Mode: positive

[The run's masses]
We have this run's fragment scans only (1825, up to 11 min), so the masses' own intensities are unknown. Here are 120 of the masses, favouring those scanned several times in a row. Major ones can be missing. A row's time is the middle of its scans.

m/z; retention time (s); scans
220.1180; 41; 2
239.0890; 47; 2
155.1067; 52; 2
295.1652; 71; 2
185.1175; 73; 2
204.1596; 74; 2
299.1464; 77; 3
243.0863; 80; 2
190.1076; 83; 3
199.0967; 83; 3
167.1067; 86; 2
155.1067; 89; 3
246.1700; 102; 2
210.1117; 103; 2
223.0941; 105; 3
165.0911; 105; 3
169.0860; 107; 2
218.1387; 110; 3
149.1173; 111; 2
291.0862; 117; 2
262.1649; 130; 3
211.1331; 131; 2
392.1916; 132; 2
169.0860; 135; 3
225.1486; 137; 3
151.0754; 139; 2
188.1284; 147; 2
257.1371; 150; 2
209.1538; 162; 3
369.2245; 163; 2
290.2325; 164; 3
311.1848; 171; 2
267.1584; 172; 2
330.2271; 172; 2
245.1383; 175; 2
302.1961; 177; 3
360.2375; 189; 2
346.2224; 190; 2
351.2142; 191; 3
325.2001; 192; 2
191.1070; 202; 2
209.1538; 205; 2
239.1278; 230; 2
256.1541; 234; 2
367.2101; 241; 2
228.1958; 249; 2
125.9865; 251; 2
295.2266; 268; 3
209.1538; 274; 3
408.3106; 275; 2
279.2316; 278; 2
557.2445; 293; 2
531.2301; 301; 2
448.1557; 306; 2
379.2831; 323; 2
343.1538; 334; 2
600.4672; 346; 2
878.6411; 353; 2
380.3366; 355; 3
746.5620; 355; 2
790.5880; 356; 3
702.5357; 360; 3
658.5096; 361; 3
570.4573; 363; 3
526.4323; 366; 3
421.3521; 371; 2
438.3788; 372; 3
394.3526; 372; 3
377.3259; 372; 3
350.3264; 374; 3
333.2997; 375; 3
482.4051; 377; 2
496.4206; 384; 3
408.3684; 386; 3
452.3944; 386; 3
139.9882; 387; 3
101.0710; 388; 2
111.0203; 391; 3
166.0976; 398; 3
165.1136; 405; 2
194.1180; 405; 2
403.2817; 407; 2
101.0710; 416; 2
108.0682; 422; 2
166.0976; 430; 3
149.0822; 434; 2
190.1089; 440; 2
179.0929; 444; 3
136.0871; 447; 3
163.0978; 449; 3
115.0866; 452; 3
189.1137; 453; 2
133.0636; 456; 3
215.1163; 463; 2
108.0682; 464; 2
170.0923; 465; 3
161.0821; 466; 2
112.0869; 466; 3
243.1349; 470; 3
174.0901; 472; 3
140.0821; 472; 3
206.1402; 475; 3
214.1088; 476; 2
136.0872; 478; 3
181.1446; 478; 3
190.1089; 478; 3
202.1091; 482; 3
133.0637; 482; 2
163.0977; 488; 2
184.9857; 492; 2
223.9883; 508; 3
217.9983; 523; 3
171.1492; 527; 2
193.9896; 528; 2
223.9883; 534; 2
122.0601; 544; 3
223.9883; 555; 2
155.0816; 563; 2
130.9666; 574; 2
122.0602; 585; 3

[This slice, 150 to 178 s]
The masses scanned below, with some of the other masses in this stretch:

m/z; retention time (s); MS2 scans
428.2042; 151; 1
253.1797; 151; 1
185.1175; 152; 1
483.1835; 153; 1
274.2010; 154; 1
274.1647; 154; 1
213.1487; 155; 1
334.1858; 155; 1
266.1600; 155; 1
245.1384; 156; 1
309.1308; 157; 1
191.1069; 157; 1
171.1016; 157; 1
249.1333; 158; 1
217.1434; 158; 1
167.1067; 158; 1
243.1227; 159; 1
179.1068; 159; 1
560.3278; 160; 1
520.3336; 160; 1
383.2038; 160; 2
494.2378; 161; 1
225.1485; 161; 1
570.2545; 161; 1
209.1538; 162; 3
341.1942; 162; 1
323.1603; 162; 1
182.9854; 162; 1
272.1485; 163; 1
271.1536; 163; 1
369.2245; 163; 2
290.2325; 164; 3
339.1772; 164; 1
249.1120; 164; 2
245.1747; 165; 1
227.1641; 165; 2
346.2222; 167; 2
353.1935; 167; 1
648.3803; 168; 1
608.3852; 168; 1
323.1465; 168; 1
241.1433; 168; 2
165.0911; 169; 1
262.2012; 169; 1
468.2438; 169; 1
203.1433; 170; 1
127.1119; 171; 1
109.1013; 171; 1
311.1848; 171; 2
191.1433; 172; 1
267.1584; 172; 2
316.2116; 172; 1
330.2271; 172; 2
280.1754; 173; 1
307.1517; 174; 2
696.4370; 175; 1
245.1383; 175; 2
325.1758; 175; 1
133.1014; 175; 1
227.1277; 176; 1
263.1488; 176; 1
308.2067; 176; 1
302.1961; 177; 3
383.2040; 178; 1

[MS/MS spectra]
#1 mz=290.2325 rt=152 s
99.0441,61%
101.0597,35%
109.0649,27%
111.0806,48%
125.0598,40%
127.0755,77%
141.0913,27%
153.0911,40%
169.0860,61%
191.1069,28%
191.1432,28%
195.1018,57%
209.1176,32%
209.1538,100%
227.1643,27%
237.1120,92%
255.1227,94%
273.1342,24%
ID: Ion formula probably C15H32NO4+.
Annotated peaks: m/z 99.0441 C5H7O2+; m/z 101.0597 C5H9O2+; m/z 109.0649 C7H9O+; m/z 111.0806 C7H11O+; m/z 125.0598 C7H9O2+; m/z 127.0755 C7H11O2+; m/z 141.0913 C8H13O2+; m/z 153.0911 C9H13O2+; m/z 191.1432 C13H19O+; m/z 209.1538 C13H21O2+; m/z 227.1643 C13H23O3+

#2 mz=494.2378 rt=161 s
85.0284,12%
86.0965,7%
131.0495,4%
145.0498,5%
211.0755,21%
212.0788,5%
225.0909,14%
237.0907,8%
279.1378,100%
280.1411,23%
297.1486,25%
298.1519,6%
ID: C25H36NO9+; most likely C25H32O9 as [M+NH4]+. No structure assigned. Some main peaks are unassigned, so the spectrum may be mixed.

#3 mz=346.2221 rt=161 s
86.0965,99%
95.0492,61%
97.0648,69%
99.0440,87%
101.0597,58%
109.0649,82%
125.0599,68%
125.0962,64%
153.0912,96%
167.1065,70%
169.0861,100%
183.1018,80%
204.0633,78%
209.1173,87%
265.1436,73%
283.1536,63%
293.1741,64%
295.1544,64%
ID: Ion formula probably C17H32NO6+. This scan alone may not settle the call.
Annotated peaks: m/z 86.0965 C5H12N+; m/z 95.0492 C6H7O+; m/z 97.0648 C6H9O+; m/z 99.0440 C5H7O2+; m/z 101.0597 C5H9O2+; m/z 109.0649 C7H9O+; m/z 125.0599 C7H9O2+; m/z 125.0962 C8H13O+; m/z 153.0912 C9H13O2+; m/z 167.1065 C10H15O2+; m/z 169.0861 C9H13O3+; m/z 183.1018 C10H15O3+; m/z 265.1436 C15H21O4+; m/z 283.1536 C15H23O5+; m/z 293.1741 C17H25O4+ (2 H2O + NH3 lost)

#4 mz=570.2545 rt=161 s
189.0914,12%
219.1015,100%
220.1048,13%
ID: Tentatively 5'-Methoxyisolariciresinol 3alpha-O-beta-glucopyranoside, COc1cc2c(cc1O)C(c1cc(OC)c(O)c(OC)c1)C(COC1OC(CO)C(O)C(O)C1O)C(CO)C2 or a related isomer (C27H36O12, [M+NH4]+). Likely class: Lignan glycosides.
Annotated peaks: m/z 189.0914 C12H13O2+; m/z 219.1015 C13H15O3+
Possible structures for C27H36O12 [M+NH4]+ (probability): 5'-Methoxyisolariciresinol 3alpha-O-beta-glucopyranoside, COc1cc2c(cc1O)C(c1cc(OC)c(O)c(OC)c1)C(COC1OC(CO)C(O)C(O)C1O)C(CO)C2: 18%; Lyoniside, COc1cc(C2c3c(cc(OC)c(O)c3OC)CC(CO)C2COC2OCC(O)C(O)C2O)cc(OC)c1O: 13%; not listed: 69%

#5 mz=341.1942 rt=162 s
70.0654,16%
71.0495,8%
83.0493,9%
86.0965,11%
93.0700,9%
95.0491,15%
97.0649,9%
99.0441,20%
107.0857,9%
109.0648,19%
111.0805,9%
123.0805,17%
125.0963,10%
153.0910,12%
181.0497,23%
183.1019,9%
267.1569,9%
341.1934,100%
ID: By mass alone: 125.0963 C8H13O+, 123.0805 C8H11O+, 111.0805 C7H11O+, 109.0648 C7H9O+, 107.0857 C8H11+, 99.0441 C5H7O2+, 97.0649 C6H9O+, 95.0491 C6H7O+, 93.0700 C7H9+, 86.0965 C5H12N+, 83.0493 C5H7O+, 71.0495 C4H7O+, 70.0654 C4H8N+. Often a marker: 86.0965 (leucine or isoleucine immonium), 70.0654 (proline immonium); isomers are possible. Formula: undetermined. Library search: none.

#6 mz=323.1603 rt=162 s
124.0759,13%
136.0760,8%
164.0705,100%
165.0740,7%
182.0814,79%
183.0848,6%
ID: Ion formula probably C16H23N2O5+.
Annotated peaks: m/z 124.0759 C7H10NO+; m/z 136.0760 C8H10NO+; m/z 164.0705 C9H10NO2+; m/z 182.0814 C9H12NO3+

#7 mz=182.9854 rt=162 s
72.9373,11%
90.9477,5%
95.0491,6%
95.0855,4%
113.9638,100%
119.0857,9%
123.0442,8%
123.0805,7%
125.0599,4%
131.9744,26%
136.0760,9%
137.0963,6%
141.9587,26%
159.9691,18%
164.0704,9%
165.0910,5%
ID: Likely inorganic or metal-containing ion.

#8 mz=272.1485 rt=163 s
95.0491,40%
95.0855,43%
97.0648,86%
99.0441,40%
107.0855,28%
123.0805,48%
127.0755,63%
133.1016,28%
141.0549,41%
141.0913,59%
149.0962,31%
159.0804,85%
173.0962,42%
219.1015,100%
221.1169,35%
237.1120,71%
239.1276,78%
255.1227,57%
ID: C13H22NO5+; most likely C13H18O5 as [M+NH4]+. No structure assigned.
Annotated peaks: m/z 95.0491 C6H7O+; m/z 95.0855 C7H11+; m/z 97.0648 C6H9O+; m/z 99.0441 C5H7O2+; m/z 107.0855 C8H11+; m/z 123.0805 C8H11O+; m/z 127.0755 C7H11O2+; m/z 133.1016 C10H13+; m/z 141.0549 C7H9O3+; m/z 141.0913 C8H13O2+; m/z 149.0962 C10H13O+; m/z 159.0804 C11H11O+; m/z 173.0962 C12H13O+; m/z 219.1015 C13H15O3+ (2 H2O + NH3 lost); m/z 237.1120 C13H17O4+ (H2O + NH3 lost); m/z 255.1227 C13H19O5+ (NH3 lost)

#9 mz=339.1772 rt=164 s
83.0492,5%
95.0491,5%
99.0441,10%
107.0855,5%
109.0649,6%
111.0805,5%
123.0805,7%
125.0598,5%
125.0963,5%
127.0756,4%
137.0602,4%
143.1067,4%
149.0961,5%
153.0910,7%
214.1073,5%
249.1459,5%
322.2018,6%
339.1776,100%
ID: Ion formula probably C16H28NaO6+. Another ion of the same compound would help confirm this.
Annotated peaks: m/z 83.0492 C5H7O+; m/z 95.0491 C6H7O+; m/z 99.0441 C5H7O2+; m/z 107.0855 C8H11+; m/z 109.0649 C7H9O+; m/z 111.0805 C7H11O+; m/z 123.0805 C8H11O+; m/z 125.0598 C7H9O2+; m/z 125.0963 C8H13O+; m/z 127.0756 C7H11O2+; m/z 137.0602 C8H9O2+; m/z 143.1067 C8H15O2+; m/z 149.0961 C10H13O+; m/z 153.0910 C9H13O2+; m/z 249.1459 C13H22NaO3+ (C3H6O3 lost); m/z 339.1776 C16H28NaO6+ precursor

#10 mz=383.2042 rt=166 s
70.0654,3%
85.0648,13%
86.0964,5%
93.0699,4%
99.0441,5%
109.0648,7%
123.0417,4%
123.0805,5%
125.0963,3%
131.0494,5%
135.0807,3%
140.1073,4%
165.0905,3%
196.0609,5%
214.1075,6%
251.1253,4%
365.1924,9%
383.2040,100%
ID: By mass alone: 140.1073 C8H14NO+, 135.0807 C9H11O+, 125.0963 C8H13O+, 123.0805 C8H11O+, 109.0648 C7H9O+, 99.0441 C5H7O2+, 93.0699 C7H9+, 86.0964 C5H12N+, 85.0648 C5H9O+, 70.0654 C4H8N+. Often a marker: 86.0964 (leucine or isoleucine immonium), 70.0654 (proline immonium); isomers are possible. Formula: undetermined. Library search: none.

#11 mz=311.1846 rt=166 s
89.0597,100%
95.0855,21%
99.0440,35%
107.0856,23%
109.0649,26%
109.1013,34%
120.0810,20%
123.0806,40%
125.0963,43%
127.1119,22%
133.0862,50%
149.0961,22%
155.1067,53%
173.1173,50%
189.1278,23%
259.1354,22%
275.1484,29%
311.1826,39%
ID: By mass alone: 173.1173 C9H17O3+, 155.1067 C9H15O2+, 149.0961 C10H13O+, 133.0862 C6H13O3+, 127.1119 C8H15O+, 125.0963 C8H13O+, 123.0806 C8H11O+, 120.0810 C8H10N+, 109.1013 C8H13+, 109.0649 C7H9O+, 107.0856 C8H11+, 99.0440 C5H7O2+, 95.0855 C7H11+, 89.0597 C4H9O2+. Often a marker: 133.0862 (polyethylene glycol unit), 120.0810 (phenylalanine immonium), 89.0597 (polyethylene glycol unit); isomers are possible. Tentative formulas, best first: C17H27O5+, score 0.32. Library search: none.

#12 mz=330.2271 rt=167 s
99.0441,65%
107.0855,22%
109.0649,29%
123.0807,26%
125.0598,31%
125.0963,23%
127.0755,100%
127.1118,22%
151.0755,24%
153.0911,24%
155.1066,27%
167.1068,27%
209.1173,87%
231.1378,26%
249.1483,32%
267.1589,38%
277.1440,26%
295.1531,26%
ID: C17H32NO5+; most likely C17H28O5 as [M+NH4]+. No structure assigned.
Annotated peaks: m/z 99.0441 C5H7O2+; m/z 107.0855 C8H11+; m/z 109.0649 C7H9O+; m/z 123.0807 C8H11O+; m/z 125.0598 C7H9O2+; m/z 125.0963 C8H13O+; m/z 127.0755 C7H11O2+; m/z 127.1118 C8H15O+; m/z 151.0755 C9H11O2+; m/z 153.0911 C9H13O2+; m/z 155.1066 C9H15O2+; m/z 167.1068 C10H15O2+; m/z 231.1378 C15H19O2+; m/z 249.1483 C15H21O3+; m/z 267.1589 C15H23O4+
Possible structures for C17H28O5 [M+NH4]+ (probability): Arteether, CCOC1OC2OC3(C)CCC4C(C)CCC(C1C)C24OO3: 23%; not listed: 77%

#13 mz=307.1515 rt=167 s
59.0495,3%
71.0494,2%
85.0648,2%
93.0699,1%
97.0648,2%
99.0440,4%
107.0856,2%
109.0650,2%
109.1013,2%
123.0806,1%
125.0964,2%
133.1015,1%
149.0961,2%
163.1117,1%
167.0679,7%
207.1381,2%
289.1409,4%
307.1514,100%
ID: C15H24NaO5+; most likely C15H24O5 as [M+Na]+. No structure assigned.
Annotated peaks: m/z 59.0495 C3H7O+; m/z 71.0494 C4H7O+; m/z 85.0648 C5H9O+; m/z 93.0699 C7H9+; m/z 97.0648 C6H9O+; m/z 99.0440 C5H7O2+; m/z 107.0856 C8H11+; m/z 109.0650 C7H9O+; m/z 109.1013 C8H13+; m/z 123.0806 C8H11O+; m/z 125.0964 C8H13O+; m/z 133.1015 C10H13+; m/z 149.0961 C10H13O+; m/z 163.1117 C11H15O+; m/z 167.0679 C7H12NaO3+; m/z 207.1381 C13H19O2+; m/z 289.1409 C15H22NaO4+ (H2O lost); m/z 307.1514 C15H24NaO5+ precursor

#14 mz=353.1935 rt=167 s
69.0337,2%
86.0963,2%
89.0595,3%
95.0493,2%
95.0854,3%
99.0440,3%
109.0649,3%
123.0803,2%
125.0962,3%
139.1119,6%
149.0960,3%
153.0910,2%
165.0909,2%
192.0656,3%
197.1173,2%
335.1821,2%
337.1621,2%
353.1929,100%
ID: Losses from the precursor: H2O to 335.1821. By mass alone: 149.0960 C10H13O+, 139.1119 C9H15O+, 125.0962 C8H13O+, 123.0803 C8H11O+, 109.0649 C7H9O+, 99.0440 C5H7O2+, 95.0854 C7H11+, 95.0493 C6H7O+, 89.0595 C4H9O2+, 86.0963 C5H12N+, 69.0337 C4H5O+. Often a marker: 89.0595 (polyethylene glycol unit), 86.0963 (leucine or isoleucine immonium); isomers are possible. Formula: undetermined. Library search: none.

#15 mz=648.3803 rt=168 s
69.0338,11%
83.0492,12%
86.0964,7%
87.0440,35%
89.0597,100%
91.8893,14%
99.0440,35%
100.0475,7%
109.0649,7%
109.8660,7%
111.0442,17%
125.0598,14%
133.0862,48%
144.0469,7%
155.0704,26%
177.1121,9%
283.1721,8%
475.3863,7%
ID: C28H58NO15+; most likely C28H54O15 as [M+NH4]+. No structure assigned.
Annotated peaks: m/z 69.0338 C4H5O+; m/z 83.0492 C5H7O+; m/z 87.0440 C4H7O2+; m/z 89.0597 C4H9O2+; m/z 99.0440 C5H7O2+; m/z 109.0649 C7H9O+; m/z 111.0442 C6H7O2+; m/z 125.0598 C7H9O2+; m/z 133.0862 C6H13O3+; m/z 155.0704 C8H11O3+; m/z 177.1121 C8H17O4+
Possible structures for C28H54O15 [M+NH4]+ (probability): O=C(O)CCCCC(=O)OCCOCCOCCOCCOCCOCCOCCOCCOCCOCCOCCO: 20%; OCCOCCOCCOCCOCCOCCOC1COC2C(OCCOCCOCCOCCOCCO)COC12 (in silico): 5%; not listed: 75%

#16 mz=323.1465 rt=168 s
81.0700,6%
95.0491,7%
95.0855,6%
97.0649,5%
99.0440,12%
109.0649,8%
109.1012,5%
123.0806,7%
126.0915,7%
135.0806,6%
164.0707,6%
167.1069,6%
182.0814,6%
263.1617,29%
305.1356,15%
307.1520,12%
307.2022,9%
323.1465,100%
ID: Ion formula probably C15H24NaO6+.
Annotated peaks: m/z 81.0700 C6H9+; m/z 95.0491 C6H7O+; m/z 95.0855 C7H11+; m/z 97.0649 C6H9O+; m/z 99.0440 C5H7O2+; m/z 109.0649 C7H9O+; m/z 109.1012 C8H13+; m/z 123.0806 C8H11O+; m/z 135.0806 C9H11O+; m/z 167.1069 C10H15O2+; m/z 305.1356 C15H22NaO5+ (H2O lost); m/z 323.1465 C15H24NaO6+ precursor

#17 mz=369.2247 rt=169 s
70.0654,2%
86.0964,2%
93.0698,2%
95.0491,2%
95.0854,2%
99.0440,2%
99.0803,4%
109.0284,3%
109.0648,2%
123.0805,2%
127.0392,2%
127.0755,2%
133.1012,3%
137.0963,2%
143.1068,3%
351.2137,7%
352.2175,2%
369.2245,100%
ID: Losses from the precursor: H2O to 351.2137. By mass alone: 143.1068 C8H15O2+, 137.0963 C9H13O+, 133.1012 C10H13+, 127.0755 C7H11O2+, 127.0392 C6H7O3+, 123.0805 C8H11O+, 109.0648 C7H9O+, 109.0284 C6H5O2+, 99.0803 C6H11O+, 99.0440 C5H7O2+, 95.0854 C7H11+, 95.0491 C6H7O+, 93.0698 C7H9+, 86.0964 C5H12N+, 70.0654 C4H8N+. Often a marker: 86.0964 (leucine or isoleucine immonium), 70.0654 (proline immonium); isomers are possible. Formula: undetermined. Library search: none.

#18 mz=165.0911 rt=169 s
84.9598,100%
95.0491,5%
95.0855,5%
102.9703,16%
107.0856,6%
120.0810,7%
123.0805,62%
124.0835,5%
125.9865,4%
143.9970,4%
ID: Composition C10H13O2+; not identified further. Some main peaks are unassigned, so the spectrum may be mixed.

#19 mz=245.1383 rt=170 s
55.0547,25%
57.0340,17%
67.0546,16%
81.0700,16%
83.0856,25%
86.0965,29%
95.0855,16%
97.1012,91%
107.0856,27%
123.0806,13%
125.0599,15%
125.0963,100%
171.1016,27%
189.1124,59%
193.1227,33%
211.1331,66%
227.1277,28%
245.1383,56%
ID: Losses from the precursor: H2O to 227.1277, C6H10O5 to 83.0856. By mass alone: 171.1016 C9H15O3+, 125.0963 C8H13O+, 125.0599 C7H9O2+, 123.0806 C8H11O+, 107.0856 C8H11+, 97.1012 C7H13+, 95.0855 C7H11+, 86.0965 C5H12N+, 83.0856 C6H11+, 81.0700 C6H9+, 67.0546 C5H7+, 57.0340 C3H5O+, 55.0547 C4H7+. Often a marker: 86.0965 (leucine or isoleucine immonium); isomers are possible. Formula: undetermined. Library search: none.

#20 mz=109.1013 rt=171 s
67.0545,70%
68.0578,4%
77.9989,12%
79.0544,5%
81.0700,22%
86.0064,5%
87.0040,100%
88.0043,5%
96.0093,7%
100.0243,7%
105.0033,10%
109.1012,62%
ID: Composition C8H13+; not identified further. This scan alone may not settle the call.

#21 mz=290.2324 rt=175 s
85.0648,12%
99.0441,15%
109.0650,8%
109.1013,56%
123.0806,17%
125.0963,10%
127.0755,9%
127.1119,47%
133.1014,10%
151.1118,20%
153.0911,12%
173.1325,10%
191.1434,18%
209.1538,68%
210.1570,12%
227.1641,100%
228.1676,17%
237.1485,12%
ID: C15H32NO4+; most likely C15H28O4 as [M+NH4]+. No structure assigned.
Annotated peaks: m/z 85.0648 C5H9O+; m/z 99.0441 C5H7O2+; m/z 109.0650 C7H9O+; m/z 109.1013 C8H13+; m/z 123.0806 C8H11O+; m/z 125.0963 C8H13O+; m/z 127.0755 C7H11O2+; m/z 127.1119 C8H15O+; m/z 133.1014 C10H13+; m/z 151.1118 C10H15O+; m/z 153.0911 C9H13O2+; m/z 173.1325 C13H17+; m/z 191.1434 C13H19O+; m/z 209.1538 C13H21O2+; m/z 227.1641 C13H23O3+

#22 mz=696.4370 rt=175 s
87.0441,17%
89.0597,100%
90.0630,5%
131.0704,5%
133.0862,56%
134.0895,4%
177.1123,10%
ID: Likely HO-PEG15-OH, OCCOCCOCCOCCOCCOCCOCCOCCOCCOCCOCCOCCOCCOCCOCCO (C30H62O16, [M+NH4]+).
Annotated peaks: m/z 87.0441 C4H7O2+; m/z 89.0597 C4H9O2+ from *CCOCCO; m/z 131.0704 C6H11O3+; m/z 133.0862 C6H13O3+ from *CCOCCOCCO; m/z 177.1123 C8H17O4+ from *CCOCCOCCOCCO
Possible structures for C30H62O16 [M+NH4]+ (probability): HO-PEG15-OH, OCCOCCOCCOCCOCCOCCOCCOCCOCCOCCOCCOCCOCCOCCOCCO: 87%; not listed: 13%

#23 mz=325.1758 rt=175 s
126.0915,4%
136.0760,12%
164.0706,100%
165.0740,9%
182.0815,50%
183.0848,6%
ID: Ion formula probably C16H25N2O5+. Another ion of the same compound would help confirm this.
Annotated peaks: m/z 126.0915 C7H12NO+; m/z 136.0760 C8H10NO+; m/z 164.0706 C9H10NO2+; m/z 182.0815 C9H12NO3+

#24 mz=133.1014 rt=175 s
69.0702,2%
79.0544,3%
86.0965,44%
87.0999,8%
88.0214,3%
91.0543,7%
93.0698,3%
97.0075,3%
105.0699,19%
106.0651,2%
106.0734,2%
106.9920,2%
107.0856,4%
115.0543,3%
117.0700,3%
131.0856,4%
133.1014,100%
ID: Losses from the precursor: C2H4 to 105.0699, C3H6 to 91.0543. By mass alone: 131.0856 C10H11+, 117.0700 C9H9+, 107.0856 C8H11+, 105.0699 C8H9+, 93.0698 C7H9+, 91.0543 C7H7+, 79.0544 C6H7+. Often a marker: 91.0543 (benzyl or tropylium); isomers are possible. Formula: undetermined. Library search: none.

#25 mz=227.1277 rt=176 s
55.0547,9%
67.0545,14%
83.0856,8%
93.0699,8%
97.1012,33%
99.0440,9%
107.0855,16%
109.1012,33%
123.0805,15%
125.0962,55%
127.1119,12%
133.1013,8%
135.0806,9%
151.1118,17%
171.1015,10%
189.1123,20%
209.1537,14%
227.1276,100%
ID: C12H19O4+; most likely C12H18O4 as [M+H]+. No structure assigned.
Annotated peaks: m/z 55.0547 C4H7+; m/z 67.0545 C5H7+; m/z 83.0856 C6H11+; m/z 93.0699 C7H9+; m/z 97.1012 C7H13+; m/z 99.0440 C5H7O2+; m/z 107.0855 C8H11+; m/z 109.1012 C8H13+; m/z 123.0805 C8H11O+; m/z 125.0962 C8H13O+; m/z 127.1119 C8H15O+; m/z 133.1013 C10H13+ (C2H6O4 lost); m/z 135.0806 C9H11O+ (C3H8O3 lost); m/z 151.1118 C10H15O+ (C2H4O3 lost); m/z 171.1015 C9H15O3+ (C3H4O lost); m/z 189.1123 C9H17O4+ (C3H2 lost); m/z 227.1276 C12H19O4+ precursor

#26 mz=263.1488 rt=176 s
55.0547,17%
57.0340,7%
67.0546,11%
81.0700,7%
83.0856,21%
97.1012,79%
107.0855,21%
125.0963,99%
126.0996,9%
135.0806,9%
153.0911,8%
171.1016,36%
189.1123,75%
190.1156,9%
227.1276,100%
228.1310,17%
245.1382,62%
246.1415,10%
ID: Level 3: C12H22O6 | [M+H]+ | MG 9:1;O2 or isomer.
Annotated peaks: m/z 55.0547 C4H7+; m/z 57.0340 C3H5O+; m/z 67.0546 C5H7+; m/z 81.0700 C6H9+; m/z 83.0856 C6H11+; m/z 97.1012 C7H13+; m/z 107.0855 C8H11+; m/z 125.0963 C8H13O+; m/z 135.0806 C9H11O+; m/z 153.0911 C9H13O2+; m/z 171.1016 C9H15O3+ (C3H8O3 lost); m/z 189.1123 C9H17O4+ (C3H6O2 lost); m/z 227.1276 C12H19O4+ (2 H2O lost); m/z 245.1382 C12H21O5+ (H2O lost)

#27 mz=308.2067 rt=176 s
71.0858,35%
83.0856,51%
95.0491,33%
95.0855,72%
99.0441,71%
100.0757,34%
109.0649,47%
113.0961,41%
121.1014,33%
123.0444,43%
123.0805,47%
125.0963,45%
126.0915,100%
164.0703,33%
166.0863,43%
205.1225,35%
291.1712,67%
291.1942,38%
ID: Ion formula probably C14H30NO6+.
Annotated peaks: m/z 71.0858 C5H11+; m/z 83.0856 C6H11+; m/z 95.0491 C6H7O+; m/z 95.0855 C7H11+; m/z 99.0441 C5H7O2+; m/z 109.0649 C7H9O+; m/z 113.0961 C7H13O+; m/z 121.1014 C9H13+; m/z 123.0444 C7H7O2+; m/z 123.0805 C8H11O+; m/z 125.0963 C8H13O+; m/z 164.0703 C9H10NO2+; m/z 166.0863 C9H12NO2+; m/z 205.1225 C13H17O2+

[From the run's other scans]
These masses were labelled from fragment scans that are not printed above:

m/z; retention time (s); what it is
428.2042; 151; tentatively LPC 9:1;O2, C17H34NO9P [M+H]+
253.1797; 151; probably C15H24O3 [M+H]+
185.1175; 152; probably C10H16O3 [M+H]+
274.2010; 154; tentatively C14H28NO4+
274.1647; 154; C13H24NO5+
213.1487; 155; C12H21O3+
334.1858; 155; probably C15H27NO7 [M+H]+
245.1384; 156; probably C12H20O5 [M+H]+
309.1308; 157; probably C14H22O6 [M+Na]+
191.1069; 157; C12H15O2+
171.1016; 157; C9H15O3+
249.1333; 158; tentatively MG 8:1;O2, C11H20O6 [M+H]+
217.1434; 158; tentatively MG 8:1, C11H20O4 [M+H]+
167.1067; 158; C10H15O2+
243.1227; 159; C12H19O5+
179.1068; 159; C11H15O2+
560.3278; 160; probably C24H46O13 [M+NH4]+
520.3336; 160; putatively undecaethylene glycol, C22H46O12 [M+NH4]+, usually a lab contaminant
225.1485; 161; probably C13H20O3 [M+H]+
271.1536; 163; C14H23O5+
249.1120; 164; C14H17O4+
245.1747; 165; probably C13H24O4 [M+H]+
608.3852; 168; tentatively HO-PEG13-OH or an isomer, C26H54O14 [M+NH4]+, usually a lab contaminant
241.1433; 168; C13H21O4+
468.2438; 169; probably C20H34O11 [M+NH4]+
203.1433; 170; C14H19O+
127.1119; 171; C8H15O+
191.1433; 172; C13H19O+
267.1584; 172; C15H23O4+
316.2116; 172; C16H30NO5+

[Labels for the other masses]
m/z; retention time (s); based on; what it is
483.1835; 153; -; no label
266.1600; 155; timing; probably [M+NH4]+ of the molecule that gives 249.1333 (tentatively MG 8:1;O2)
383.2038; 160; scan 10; no label
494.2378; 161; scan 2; probably C25H32O9 [M+NH4]+ (the spectrum may be mixed)
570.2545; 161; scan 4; tentatively 5'-Methoxyisolariciresinol 3alpha-O-beta-glucopyranoside or an isomer, C27H36O12 [M+NH4]+
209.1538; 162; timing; probably [M+H-2H2O]+ of the molecule that gives 245.1747 (C13H24O4)
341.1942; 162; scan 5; no label
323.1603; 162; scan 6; tentatively C16H23N2O5+
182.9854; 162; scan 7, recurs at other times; probably an inorganic or metal-containing ion (perhaps background, or a peak's tail)
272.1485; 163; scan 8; probably C13H18O5 [M+NH4]+
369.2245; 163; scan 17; no label
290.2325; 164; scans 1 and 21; probably C15H28O4 [M+NH4]+
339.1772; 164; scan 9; tentatively C16H28NaO6+
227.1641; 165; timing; probably [M+H-H2O]+ of the molecule that gives 245.1747 (C13H24O4)
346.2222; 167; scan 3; tentatively C17H32NO6+
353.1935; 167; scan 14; no label
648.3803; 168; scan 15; probably C28H54O15 [M+NH4]+
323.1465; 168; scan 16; tentatively C15H24NaO6+
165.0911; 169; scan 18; probably C10H13O2+ (the spectrum may be mixed)
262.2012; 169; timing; probably [M+NH4]+ of the molecule that gives 245.1747 (C13H24O4)
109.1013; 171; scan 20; probably C8H13+
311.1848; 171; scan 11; no label
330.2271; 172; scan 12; probably C17H28O5 [M+NH4]+
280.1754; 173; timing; probably [M+NH4]+ of the molecule that gives 263.1488 (tentatively MG 9:1;O2 or an isomer)
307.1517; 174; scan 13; probably C15H24O5 [M+Na]+
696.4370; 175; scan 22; likely HO-PEG15-OH, C30H62O16 [M+NH4]+, usually a lab contaminant
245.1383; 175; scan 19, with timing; probably [M+H-H2O]+ of the molecule that gives 263.1488 (tentatively MG 9:1;O2 or an isomer)
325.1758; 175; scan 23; tentatively C16H25N2O5+
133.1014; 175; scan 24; no label
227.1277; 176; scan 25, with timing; probably [M+H-2H2O]+ of the molecule that gives 263.1488 (tentatively MG 9:1;O2 or an isomer)
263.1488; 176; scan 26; tentatively MG 9:1;O2 or an isomer, C12H22O6 [M+H]+
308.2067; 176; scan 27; tentatively C14H30NO6+
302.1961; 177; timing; probably [M+NH4]+ of the molecule that gives 307.1517 (C15H24O5)
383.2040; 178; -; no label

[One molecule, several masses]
- At 158 s, 2 masses probably come from one molecule, tentatively MG 8:1;O2 (C11H20O6): 249.1333 [M+H]+ and 266.1600 [M+NH4]+.
- At 165 s, 4 masses probably come from one molecule, C13H24O4: 245.1747 [M+H]+, 262.2012 [M+NH4]+, 227.1641 [M+H-H2O]+ and 209.1538 [M+H-2H2O]+.
- At 174 s, 2 masses probably come from one molecule, C15H24O5: 307.1517 [M+Na]+ and 302.1961 [M+NH4]+.
- At 176 s, 4 masses probably come from one molecule, tentatively MG 9:1;O2 or an isomer (C12H22O6): 263.1488 [M+H]+, 280.1754 [M+NH4]+, 245.1383 [M+H-H2O]+ and 227.1277 [M+H-2H2O]+.